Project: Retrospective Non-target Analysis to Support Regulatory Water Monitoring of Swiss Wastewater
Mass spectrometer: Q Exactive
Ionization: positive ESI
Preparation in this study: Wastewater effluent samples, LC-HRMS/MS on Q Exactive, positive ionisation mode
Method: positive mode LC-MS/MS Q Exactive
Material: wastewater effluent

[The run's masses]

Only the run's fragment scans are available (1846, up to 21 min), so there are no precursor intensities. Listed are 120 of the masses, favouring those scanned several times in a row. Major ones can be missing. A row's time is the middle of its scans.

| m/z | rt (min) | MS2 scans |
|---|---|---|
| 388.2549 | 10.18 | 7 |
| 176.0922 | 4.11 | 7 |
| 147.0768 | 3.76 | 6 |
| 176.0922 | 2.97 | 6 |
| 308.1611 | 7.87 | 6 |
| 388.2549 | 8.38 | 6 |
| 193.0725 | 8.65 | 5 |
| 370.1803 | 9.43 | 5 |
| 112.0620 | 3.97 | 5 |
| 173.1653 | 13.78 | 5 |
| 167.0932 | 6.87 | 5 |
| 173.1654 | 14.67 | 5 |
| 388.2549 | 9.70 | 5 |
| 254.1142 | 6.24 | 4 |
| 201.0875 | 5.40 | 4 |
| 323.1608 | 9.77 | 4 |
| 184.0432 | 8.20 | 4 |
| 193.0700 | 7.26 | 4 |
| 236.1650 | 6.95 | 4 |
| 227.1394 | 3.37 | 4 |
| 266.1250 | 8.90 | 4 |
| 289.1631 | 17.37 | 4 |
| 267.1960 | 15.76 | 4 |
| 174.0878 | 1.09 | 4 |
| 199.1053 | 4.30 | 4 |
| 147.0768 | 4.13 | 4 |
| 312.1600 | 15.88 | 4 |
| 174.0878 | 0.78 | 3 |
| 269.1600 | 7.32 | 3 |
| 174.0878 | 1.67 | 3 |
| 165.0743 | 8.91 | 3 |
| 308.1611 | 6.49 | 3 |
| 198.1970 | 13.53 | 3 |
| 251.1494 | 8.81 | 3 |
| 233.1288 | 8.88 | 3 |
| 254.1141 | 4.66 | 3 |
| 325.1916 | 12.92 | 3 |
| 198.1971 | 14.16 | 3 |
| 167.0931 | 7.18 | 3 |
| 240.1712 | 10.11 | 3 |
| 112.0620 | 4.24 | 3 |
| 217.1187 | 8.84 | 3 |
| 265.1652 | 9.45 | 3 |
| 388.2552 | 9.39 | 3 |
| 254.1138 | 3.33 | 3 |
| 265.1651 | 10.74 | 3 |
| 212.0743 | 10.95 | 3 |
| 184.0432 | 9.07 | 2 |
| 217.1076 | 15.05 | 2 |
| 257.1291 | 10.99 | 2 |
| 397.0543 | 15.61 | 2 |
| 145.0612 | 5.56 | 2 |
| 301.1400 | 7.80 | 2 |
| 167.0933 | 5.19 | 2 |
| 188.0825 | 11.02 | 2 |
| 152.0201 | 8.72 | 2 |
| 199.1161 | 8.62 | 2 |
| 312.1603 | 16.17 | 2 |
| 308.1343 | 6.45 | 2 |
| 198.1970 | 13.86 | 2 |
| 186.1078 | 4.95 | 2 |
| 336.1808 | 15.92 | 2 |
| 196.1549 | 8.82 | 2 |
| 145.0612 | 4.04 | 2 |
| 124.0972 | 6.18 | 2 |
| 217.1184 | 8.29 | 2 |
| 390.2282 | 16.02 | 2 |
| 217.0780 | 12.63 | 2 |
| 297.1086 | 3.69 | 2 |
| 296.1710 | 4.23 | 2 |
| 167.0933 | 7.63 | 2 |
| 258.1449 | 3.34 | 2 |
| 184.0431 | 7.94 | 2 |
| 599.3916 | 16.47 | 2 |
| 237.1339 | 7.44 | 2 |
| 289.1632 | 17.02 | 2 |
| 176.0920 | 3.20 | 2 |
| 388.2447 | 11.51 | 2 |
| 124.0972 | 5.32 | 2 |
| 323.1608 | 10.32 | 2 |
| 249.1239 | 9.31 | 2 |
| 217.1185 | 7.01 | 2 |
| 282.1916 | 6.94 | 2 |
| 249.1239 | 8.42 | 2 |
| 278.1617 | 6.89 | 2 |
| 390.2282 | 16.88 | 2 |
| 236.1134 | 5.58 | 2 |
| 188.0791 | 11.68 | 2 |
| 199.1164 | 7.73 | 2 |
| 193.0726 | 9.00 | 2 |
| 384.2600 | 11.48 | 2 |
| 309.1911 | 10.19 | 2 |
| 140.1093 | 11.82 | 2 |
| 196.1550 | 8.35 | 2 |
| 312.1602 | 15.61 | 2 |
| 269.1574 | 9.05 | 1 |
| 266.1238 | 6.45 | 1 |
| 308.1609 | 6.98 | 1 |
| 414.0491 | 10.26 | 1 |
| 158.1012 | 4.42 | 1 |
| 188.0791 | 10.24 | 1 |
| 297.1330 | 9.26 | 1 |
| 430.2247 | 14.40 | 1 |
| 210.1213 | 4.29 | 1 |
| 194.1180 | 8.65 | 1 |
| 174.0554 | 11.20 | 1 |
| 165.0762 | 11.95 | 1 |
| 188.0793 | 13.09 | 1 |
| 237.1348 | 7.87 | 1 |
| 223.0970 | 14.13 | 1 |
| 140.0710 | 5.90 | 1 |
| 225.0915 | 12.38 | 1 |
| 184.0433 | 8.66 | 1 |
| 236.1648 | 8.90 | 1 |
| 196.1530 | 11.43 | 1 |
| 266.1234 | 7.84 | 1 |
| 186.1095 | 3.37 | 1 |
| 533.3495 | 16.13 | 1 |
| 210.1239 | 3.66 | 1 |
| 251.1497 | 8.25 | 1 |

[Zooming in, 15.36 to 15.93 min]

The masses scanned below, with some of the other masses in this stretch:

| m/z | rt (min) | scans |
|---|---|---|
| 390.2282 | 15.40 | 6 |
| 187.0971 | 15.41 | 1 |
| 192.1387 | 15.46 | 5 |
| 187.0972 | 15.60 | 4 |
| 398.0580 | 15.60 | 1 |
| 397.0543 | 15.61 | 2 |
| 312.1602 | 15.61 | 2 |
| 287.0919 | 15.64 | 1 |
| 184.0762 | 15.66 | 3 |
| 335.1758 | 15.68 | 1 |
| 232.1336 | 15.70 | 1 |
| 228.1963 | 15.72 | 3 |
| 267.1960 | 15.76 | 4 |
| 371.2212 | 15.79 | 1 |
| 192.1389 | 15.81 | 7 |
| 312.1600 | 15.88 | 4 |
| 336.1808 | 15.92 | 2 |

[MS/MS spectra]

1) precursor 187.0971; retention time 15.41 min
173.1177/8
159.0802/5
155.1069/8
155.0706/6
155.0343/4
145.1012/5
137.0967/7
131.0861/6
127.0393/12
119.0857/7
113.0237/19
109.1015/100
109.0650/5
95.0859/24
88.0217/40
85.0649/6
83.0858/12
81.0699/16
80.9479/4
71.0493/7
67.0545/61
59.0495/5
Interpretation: C9H15O4+; most likely C9H14O4 as [M+H]+. No structure assigned.
Peaks: 59.0495 = C3H7O+; 67.0545 = C5H7+; 71.0493 = C4H7O+; 81.0699 = C6H9+; 83.0858 = C6H11+; 85.0649 = C5H9O+; 95.0859 = C7H11+ (loss of C2H4O4); 109.0650 = C7H9O+ (loss of C2H6O3); 109.1015 = C8H13+ (loss of CH2O4); 113.0237 = C5H5O3+ (loss of C4H10O); 127.0393 = C6H7O3+ (loss of C3H8O); 155.0706 = C8H11O3+ (loss of CH4O)

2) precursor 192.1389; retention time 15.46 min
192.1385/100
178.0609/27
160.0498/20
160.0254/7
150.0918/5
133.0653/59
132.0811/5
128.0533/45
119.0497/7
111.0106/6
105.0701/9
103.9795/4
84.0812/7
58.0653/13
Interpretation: Composition C12H18NO+; not identified further.

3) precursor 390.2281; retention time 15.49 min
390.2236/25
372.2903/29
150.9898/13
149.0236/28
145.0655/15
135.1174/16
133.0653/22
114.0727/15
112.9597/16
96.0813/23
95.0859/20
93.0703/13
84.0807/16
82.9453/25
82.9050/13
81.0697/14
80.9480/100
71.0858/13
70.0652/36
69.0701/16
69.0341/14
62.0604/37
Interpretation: Best ion formula, uncertain: C22H32NO5+. A better scan would help confirm this.
Peaks: 62.0604 = C2H8NO+; 69.0341 = C4H5O+; 69.0701 = C5H9+; 70.0652 = C4H8N+; 71.0858 = C5H11+; 81.0697 = C6H9+; 84.0807 = C5H10N+; 93.0703 = C7H9+; 95.0859 = C7H11+; 96.0813 = C6H10N+; 133.0653 = C9H9O+; 135.1174 = C10H15+; 145.0655 = C10H9O+; 149.0236 = C8H5O3+

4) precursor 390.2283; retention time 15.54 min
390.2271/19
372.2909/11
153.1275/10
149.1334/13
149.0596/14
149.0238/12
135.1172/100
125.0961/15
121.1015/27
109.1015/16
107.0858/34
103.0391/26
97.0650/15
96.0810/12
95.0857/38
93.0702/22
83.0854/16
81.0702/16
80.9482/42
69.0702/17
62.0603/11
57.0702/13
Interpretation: Best ion formula, uncertain: C22H32NO5+.
Peaks: 57.0702 = C4H9+; 62.0603 = C2H8NO+; 69.0702 = C5H9+; 81.0702 = C6H9+; 83.0854 = C6H11+; 93.0702 = C7H9+; 95.0857 = C7H11+; 96.0810 = C6H10N+; 97.0650 = C6H9O+; 103.0391 = C4H7O3+; 107.0858 = C8H11+; 109.1015 = C8H13+; 121.1015 = C9H13+; 125.0961 = C8H13O+; 135.1172 = C10H15+; 149.0238 = C8H5O3+; 149.0596 = C9H9O2+; 149.1334 = C11H17+; 153.1275 = C10H17O+; 390.2271 = C22H32NO5+ (precursor)

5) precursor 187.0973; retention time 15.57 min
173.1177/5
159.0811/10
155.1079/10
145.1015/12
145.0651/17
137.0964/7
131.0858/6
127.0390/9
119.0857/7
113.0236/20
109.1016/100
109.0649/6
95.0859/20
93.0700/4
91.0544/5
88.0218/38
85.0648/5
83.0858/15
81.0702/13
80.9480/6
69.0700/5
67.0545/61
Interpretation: C9H15O4+; most likely C9H14O4 as [M+H]+. No structure assigned.
Peaks: 67.0545 = C5H7+; 69.0700 = C5H9+; 81.0702 = C6H9+; 83.0858 = C6H11+; 85.0648 = C5H9O+; 91.0544 = C7H7+; 93.0700 = C7H9+ (loss of C2H6O4); 95.0859 = C7H11+ (loss of C2H4O4); 109.0649 = C7H9O+ (loss of C2H6O3); 109.1016 = C8H13+ (loss of CH2O4); 113.0236 = C5H5O3+ (loss of C4H10O); 127.0390 = C6H7O3+ (loss of C3H8O)

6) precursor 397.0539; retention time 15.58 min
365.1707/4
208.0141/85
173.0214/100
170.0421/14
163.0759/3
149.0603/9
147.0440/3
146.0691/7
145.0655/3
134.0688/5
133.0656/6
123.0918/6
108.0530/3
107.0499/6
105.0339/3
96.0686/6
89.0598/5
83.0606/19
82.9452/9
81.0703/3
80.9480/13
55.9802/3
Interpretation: Likely Fluopyram, O=C(NCCc1ncc(C(F)(F)F)cc1Cl)c1ccccc1C(F)(F)F (C16H11ClF6N2O, [M+H]+). Likely class: Benzene and substituted derivatives.
Peaks: 83.0606 = C4H7N2+; 107.0499 = C7H7O+; 123.0918 = C7H11N2+; 133.0656 = C9H9O+; 170.0421 = C8H6F2NO+; 173.0214 = C8H4F3O+ from *C(=O)c1ccccc1C(F)(F)F; 208.0141 = C8H6ClF3N+ from *CCc1ncc(C(F)(F)F)cc1Cl
Structure candidates for C16H11ClF6N2O [M+H]+, most likely first: Fluopyram, O=C(NCCc1ncc(C(F)(F)F)cc1Cl)c1ccccc1C(F)(F)F: 0.89; not listed: 0.11

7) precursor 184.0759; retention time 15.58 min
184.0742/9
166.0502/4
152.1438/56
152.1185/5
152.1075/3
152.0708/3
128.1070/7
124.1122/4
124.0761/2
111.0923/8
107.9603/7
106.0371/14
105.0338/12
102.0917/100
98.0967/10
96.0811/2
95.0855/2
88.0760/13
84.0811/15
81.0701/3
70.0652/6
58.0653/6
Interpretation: Fragments with one fitting formula: 111.0923 C6H11N2+, 88.0760 C4H10NO+, 58.0653 C3H8N+. No formula scored well. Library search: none.

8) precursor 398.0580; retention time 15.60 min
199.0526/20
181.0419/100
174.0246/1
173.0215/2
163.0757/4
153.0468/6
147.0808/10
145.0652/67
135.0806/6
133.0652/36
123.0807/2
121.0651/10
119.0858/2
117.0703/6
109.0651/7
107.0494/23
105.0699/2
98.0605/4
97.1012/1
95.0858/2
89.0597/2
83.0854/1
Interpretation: Tentatively Fluopyram, O=C(NCCc1ncc(C(F)(F)F)cc1Cl)c1ccccc1C(F)(F)F (C16H11ClF6N2O, [M+H]+). The selected precursor is its M+1 isotope peak.

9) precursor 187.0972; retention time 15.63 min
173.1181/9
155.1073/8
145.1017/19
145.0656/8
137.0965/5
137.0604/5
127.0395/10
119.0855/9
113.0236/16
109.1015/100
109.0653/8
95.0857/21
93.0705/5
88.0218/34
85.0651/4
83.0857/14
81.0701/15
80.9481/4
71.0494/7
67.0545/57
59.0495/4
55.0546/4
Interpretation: C9H15O4+; most likely C9H14O4 as [M+H]+. No structure assigned.
Peaks: 55.0546 = C4H7+; 59.0495 = C3H7O+; 67.0545 = C5H7+; 71.0494 = C4H7O+; 81.0701 = C6H9+; 83.0857 = C6H11+; 85.0651 = C5H9O+; 93.0705 = C7H9+ (loss of C2H6O4); 95.0857 = C7H11+ (loss of C2H4O4); 109.0653 = C7H9O+ (loss of C2H6O3); 109.1015 = C8H13+ (loss of CH2O4); 113.0236 = C5H5O3+ (loss of C4H10O); 127.0395 = C6H7O3+ (loss of C3H8O); 137.0604 = C8H9O2+

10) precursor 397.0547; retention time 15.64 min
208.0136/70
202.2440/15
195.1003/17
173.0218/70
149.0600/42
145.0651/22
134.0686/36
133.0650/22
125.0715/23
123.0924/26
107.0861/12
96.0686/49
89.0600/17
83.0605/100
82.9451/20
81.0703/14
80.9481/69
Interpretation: Likely Fluopyram, O=C(NCCc1ncc(C(F)(F)F)cc1Cl)c1ccccc1C(F)(F)F (C16H11ClF6N2O, [M+H]+). Likely class: Benzene and substituted derivatives.
Peaks: 81.0703 = C6H9+; 83.0605 = C4H7N2+; 125.0715 = C6H9N2O+; 133.0650 = C9H9O+; 145.0651 = C10H9O+; 173.0218 = C8H4F3O+ from *C(=O)c1ccccc1C(F)(F)F; 208.0136 = C8H6ClF3N+ from *CCc1ncc(C(F)(F)F)cc1Cl
Structure candidates for C16H11ClF6N2O [M+H]+, most likely first: Fluopyram, O=C(NCCc1ncc(C(F)(F)F)cc1Cl)c1ccccc1C(F)(F)F: 0.70; not listed: 0.30

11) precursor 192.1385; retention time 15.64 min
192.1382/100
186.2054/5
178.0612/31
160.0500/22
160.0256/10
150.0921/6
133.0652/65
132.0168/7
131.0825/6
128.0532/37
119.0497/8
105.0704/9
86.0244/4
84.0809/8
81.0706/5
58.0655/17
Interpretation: Composition C12H18NO+; not identified further.

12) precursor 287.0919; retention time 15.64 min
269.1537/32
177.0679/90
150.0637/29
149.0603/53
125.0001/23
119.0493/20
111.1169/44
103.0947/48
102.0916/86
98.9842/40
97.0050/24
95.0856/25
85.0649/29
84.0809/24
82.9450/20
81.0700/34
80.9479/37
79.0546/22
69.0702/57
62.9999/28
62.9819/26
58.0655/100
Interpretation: Fragments with one fitting formula: 102.0916 C5H12NO+, 85.0649 C5H9O+, 84.0809 C5H10N+, 81.0700 C6H9+, 79.0546 C6H7+, 69.0702 C5H9+, 58.0655 C3H8N+. Commonly read as 84.0809 (lysine or pipecolate immonium), though other structures fit. No formula scored well. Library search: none.

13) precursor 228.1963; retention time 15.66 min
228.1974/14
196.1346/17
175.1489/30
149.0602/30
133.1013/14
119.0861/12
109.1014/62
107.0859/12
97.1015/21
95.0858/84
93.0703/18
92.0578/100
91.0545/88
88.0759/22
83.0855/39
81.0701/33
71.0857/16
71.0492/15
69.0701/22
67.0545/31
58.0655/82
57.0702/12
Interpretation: Composition C13H26NO2+; not identified further.
Peaks: 57.0702 = C4H9+; 67.0545 = C5H7+; 69.0701 = C5H9+; 71.0492 = C4H7O+; 71.0857 = C5H11+; 81.0701 = C6H9+; 83.0855 = C6H11+; 91.0545 = C7H7+; 93.0703 = C7H9+; 95.0858 = C7H11+; 97.1015 = C7H13+; 107.0859 = C8H11+; 109.1014 = C8H13+; 119.0861 = C9H11+; 133.1013 = C10H13+; 175.1489 = C13H19+ (loss of 2 H2O + NH3); 228.1974 = C13H26NO2+ (precursor)

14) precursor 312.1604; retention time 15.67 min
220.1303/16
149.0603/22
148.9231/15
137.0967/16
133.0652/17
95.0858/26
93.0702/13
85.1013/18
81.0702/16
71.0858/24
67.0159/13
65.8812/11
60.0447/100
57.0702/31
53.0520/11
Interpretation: Best ion formula, uncertain: C19H22NO3+.
Peaks: 57.0702 = C4H9+; 60.0447 = C2H6NO+; 71.0858 = C5H11+; 81.0702 = C6H9+; 85.1013 = C6H13+; 93.0702 = C7H9+; 95.0858 = C7H11+; 133.0652 = C9H9O+; 137.0967 = C9H13O+; 149.0603 = C9H9O2+

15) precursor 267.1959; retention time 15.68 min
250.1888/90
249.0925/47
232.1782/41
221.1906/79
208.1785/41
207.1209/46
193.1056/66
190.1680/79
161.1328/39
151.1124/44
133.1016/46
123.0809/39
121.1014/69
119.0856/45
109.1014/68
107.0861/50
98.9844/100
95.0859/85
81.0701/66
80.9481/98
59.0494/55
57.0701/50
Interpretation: Best ion formula, uncertain: C16H27O3+.
Peaks: 57.0701 = C4H9+; 59.0494 = C3H7O+; 81.0701 = C6H9+; 95.0859 = C7H11+; 107.0861 = C8H11+; 109.1014 = C8H13+; 119.0856 = C9H11+; 121.1014 = C9H13+; 123.0809 = C8H11O+; 133.1016 = C10H13+; 151.1124 = C10H15O+; 161.1328 = C12H17+; 221.1906 = C15H25O+ (loss of CH2O2)
Structure candidates for C16H26O3 [M+H]+, most likely first: COC(=O)C=C(C)CCC=C(C)CCC1OC1(C)C: 0.31; CC(=O)OCC1C(=O)CCC2C(C)(C)CCCC12C: 0.04; CC(=O)OC1CC2C(C)(C)CCCC2(C)C2OC12C: 0.03; not listed: 0.62

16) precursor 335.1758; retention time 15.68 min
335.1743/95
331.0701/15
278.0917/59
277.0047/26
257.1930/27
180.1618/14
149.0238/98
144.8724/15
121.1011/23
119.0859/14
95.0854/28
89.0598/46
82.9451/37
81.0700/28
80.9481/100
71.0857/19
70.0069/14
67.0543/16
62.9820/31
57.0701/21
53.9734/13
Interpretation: Fragments with one fitting formula: 119.0859 C9H11+, 95.0854 C7H11+, 89.0598 C4H9O2+, 81.0700 C6H9+, 71.0857 C5H11+, 67.0543 C5H7+, 57.0701 C4H9+. Commonly read as 89.0598 (polyethylene glycol unit), though other structures fit. No formula scored well. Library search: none.

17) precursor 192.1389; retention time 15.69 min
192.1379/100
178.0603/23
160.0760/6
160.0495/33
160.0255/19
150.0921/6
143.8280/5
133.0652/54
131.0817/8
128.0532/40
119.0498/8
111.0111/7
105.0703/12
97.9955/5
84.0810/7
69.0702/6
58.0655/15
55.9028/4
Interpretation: Composition C12H18NO+; not identified further.

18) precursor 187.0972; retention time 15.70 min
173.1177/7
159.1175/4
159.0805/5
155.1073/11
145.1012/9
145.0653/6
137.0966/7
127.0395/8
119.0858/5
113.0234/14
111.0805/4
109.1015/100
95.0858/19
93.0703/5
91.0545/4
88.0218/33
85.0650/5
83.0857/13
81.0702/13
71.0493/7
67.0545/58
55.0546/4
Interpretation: C9H15O4+; most likely C9H14O4 as [M+H]+. No structure assigned.
Peaks: 55.0546 = C4H7+; 67.0545 = C5H7+; 71.0493 = C4H7O+; 81.0702 = C6H9+; 83.0857 = C6H11+; 85.0650 = C5H9O+; 91.0545 = C7H7+; 93.0703 = C7H9+ (loss of C2H6O4); 95.0858 = C7H11+ (loss of C2H4O4); 109.1015 = C8H13+ (loss of CH2O4); 111.0805 = C7H11O+ (loss of C2H4O3); 113.0234 = C5H5O3+ (loss of C4H10O); 127.0395 = C6H7O3+ (loss of C3H8O)

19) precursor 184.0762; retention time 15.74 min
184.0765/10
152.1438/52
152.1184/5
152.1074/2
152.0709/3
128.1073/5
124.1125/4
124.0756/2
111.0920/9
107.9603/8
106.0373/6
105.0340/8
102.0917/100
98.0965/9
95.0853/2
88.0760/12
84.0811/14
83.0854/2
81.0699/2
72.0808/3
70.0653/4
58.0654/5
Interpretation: Fragments with one fitting formula: 111.0920 C6H11N2+, 88.0760 C4H10NO+. No formula scored well. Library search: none.

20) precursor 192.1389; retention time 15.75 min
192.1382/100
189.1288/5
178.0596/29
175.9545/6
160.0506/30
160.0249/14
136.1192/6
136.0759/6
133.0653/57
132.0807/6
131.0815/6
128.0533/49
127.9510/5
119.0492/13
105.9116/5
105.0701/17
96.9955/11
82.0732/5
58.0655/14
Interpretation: Composition C12H18NO+; not identified further.

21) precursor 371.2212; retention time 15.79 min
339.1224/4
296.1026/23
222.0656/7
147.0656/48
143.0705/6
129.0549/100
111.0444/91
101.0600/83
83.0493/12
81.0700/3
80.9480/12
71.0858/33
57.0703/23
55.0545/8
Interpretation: Fragments with one fitting formula: 147.0656 C6H11O4+, 143.0705 C7H11O3+, 129.0549 C6H9O3+, 111.0444 C6H7O2+, 101.0600 C5H9O2+, 83.0493 C5H7O+, 71.0858 C5H11+, 57.0703 C4H9+, 55.0545 C4H7+. Tentative formulas, best first: C16H36O7P+ 0.09. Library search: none.

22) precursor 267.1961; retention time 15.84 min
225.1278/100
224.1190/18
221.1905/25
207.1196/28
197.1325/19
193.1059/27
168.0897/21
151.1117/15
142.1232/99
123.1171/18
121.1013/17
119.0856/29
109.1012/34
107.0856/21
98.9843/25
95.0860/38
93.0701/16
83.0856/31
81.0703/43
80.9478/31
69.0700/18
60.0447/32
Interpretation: Composition C16H27O3+; not identified further. A better scan would help confirm this.

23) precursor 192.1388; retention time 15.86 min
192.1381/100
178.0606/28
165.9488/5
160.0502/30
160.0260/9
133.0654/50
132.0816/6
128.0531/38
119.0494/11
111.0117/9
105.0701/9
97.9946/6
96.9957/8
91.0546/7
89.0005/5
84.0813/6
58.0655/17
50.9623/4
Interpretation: Composition C12H18NO+; not identified further.

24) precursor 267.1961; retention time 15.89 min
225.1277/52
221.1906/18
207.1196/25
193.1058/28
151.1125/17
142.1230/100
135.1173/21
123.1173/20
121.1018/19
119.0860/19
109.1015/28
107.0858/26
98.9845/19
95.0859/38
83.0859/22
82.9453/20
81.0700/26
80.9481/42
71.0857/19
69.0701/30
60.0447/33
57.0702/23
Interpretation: C16H27O3+; most likely C16H26O3 as [M+H]+. No structure assigned. A better scan would help confirm this.
Peaks: 57.0702 = C4H9+; 69.0701 = C5H9+; 71.0857 = C5H11+; 81.0700 = C6H9+; 83.0859 = C6H11+; 95.0859 = C7H11+; 107.0858 = C8H11+; 109.1015 = C8H13+; 119.0860 = C9H11+; 121.1018 = C9H13+; 123.1173 = C9H15+; 135.1173 = C10H15+; 151.1125 = C10H15O+; 221.1906 = C15H25O+ (loss of CH2O2)

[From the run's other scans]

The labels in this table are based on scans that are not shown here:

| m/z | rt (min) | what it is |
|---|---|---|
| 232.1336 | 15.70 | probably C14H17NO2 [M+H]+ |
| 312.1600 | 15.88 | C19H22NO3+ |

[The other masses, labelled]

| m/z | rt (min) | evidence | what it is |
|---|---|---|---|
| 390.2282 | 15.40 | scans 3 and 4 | tentatively C22H32NO5+ |
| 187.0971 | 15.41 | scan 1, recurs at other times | probably C9H14O4 [M+H]+ (perhaps background, or a peak's tail) |
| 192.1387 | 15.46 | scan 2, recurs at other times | probably C12H18NO+ (perhaps background, or a peak's tail) |
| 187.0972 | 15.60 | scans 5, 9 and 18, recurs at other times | probably C9H14O4 [M+H]+ (perhaps background, or a peak's tail) |
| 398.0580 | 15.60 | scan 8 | perhaps an isotope peak of C16H12ClF6N2O+ |
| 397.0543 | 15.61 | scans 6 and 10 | likely Fluopyram, C16H11ClF6N2O [M+H]+ |
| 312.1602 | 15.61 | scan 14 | tentatively C19H22NO3+ |
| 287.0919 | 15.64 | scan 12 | unlabelled |
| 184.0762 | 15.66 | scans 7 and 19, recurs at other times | unlabelled (perhaps background, or a peak's tail) |
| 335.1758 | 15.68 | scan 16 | unlabelled |
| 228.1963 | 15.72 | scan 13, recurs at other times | C13H26NO2+ (perhaps background, or a peak's tail) |
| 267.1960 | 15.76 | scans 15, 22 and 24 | probably C16H26O3 [M+H]+ |
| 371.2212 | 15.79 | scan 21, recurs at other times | unlabelled (perhaps background, or a peak's tail) |
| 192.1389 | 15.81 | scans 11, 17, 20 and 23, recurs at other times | probably C12H18NO+ (perhaps background, or a peak's tail) |
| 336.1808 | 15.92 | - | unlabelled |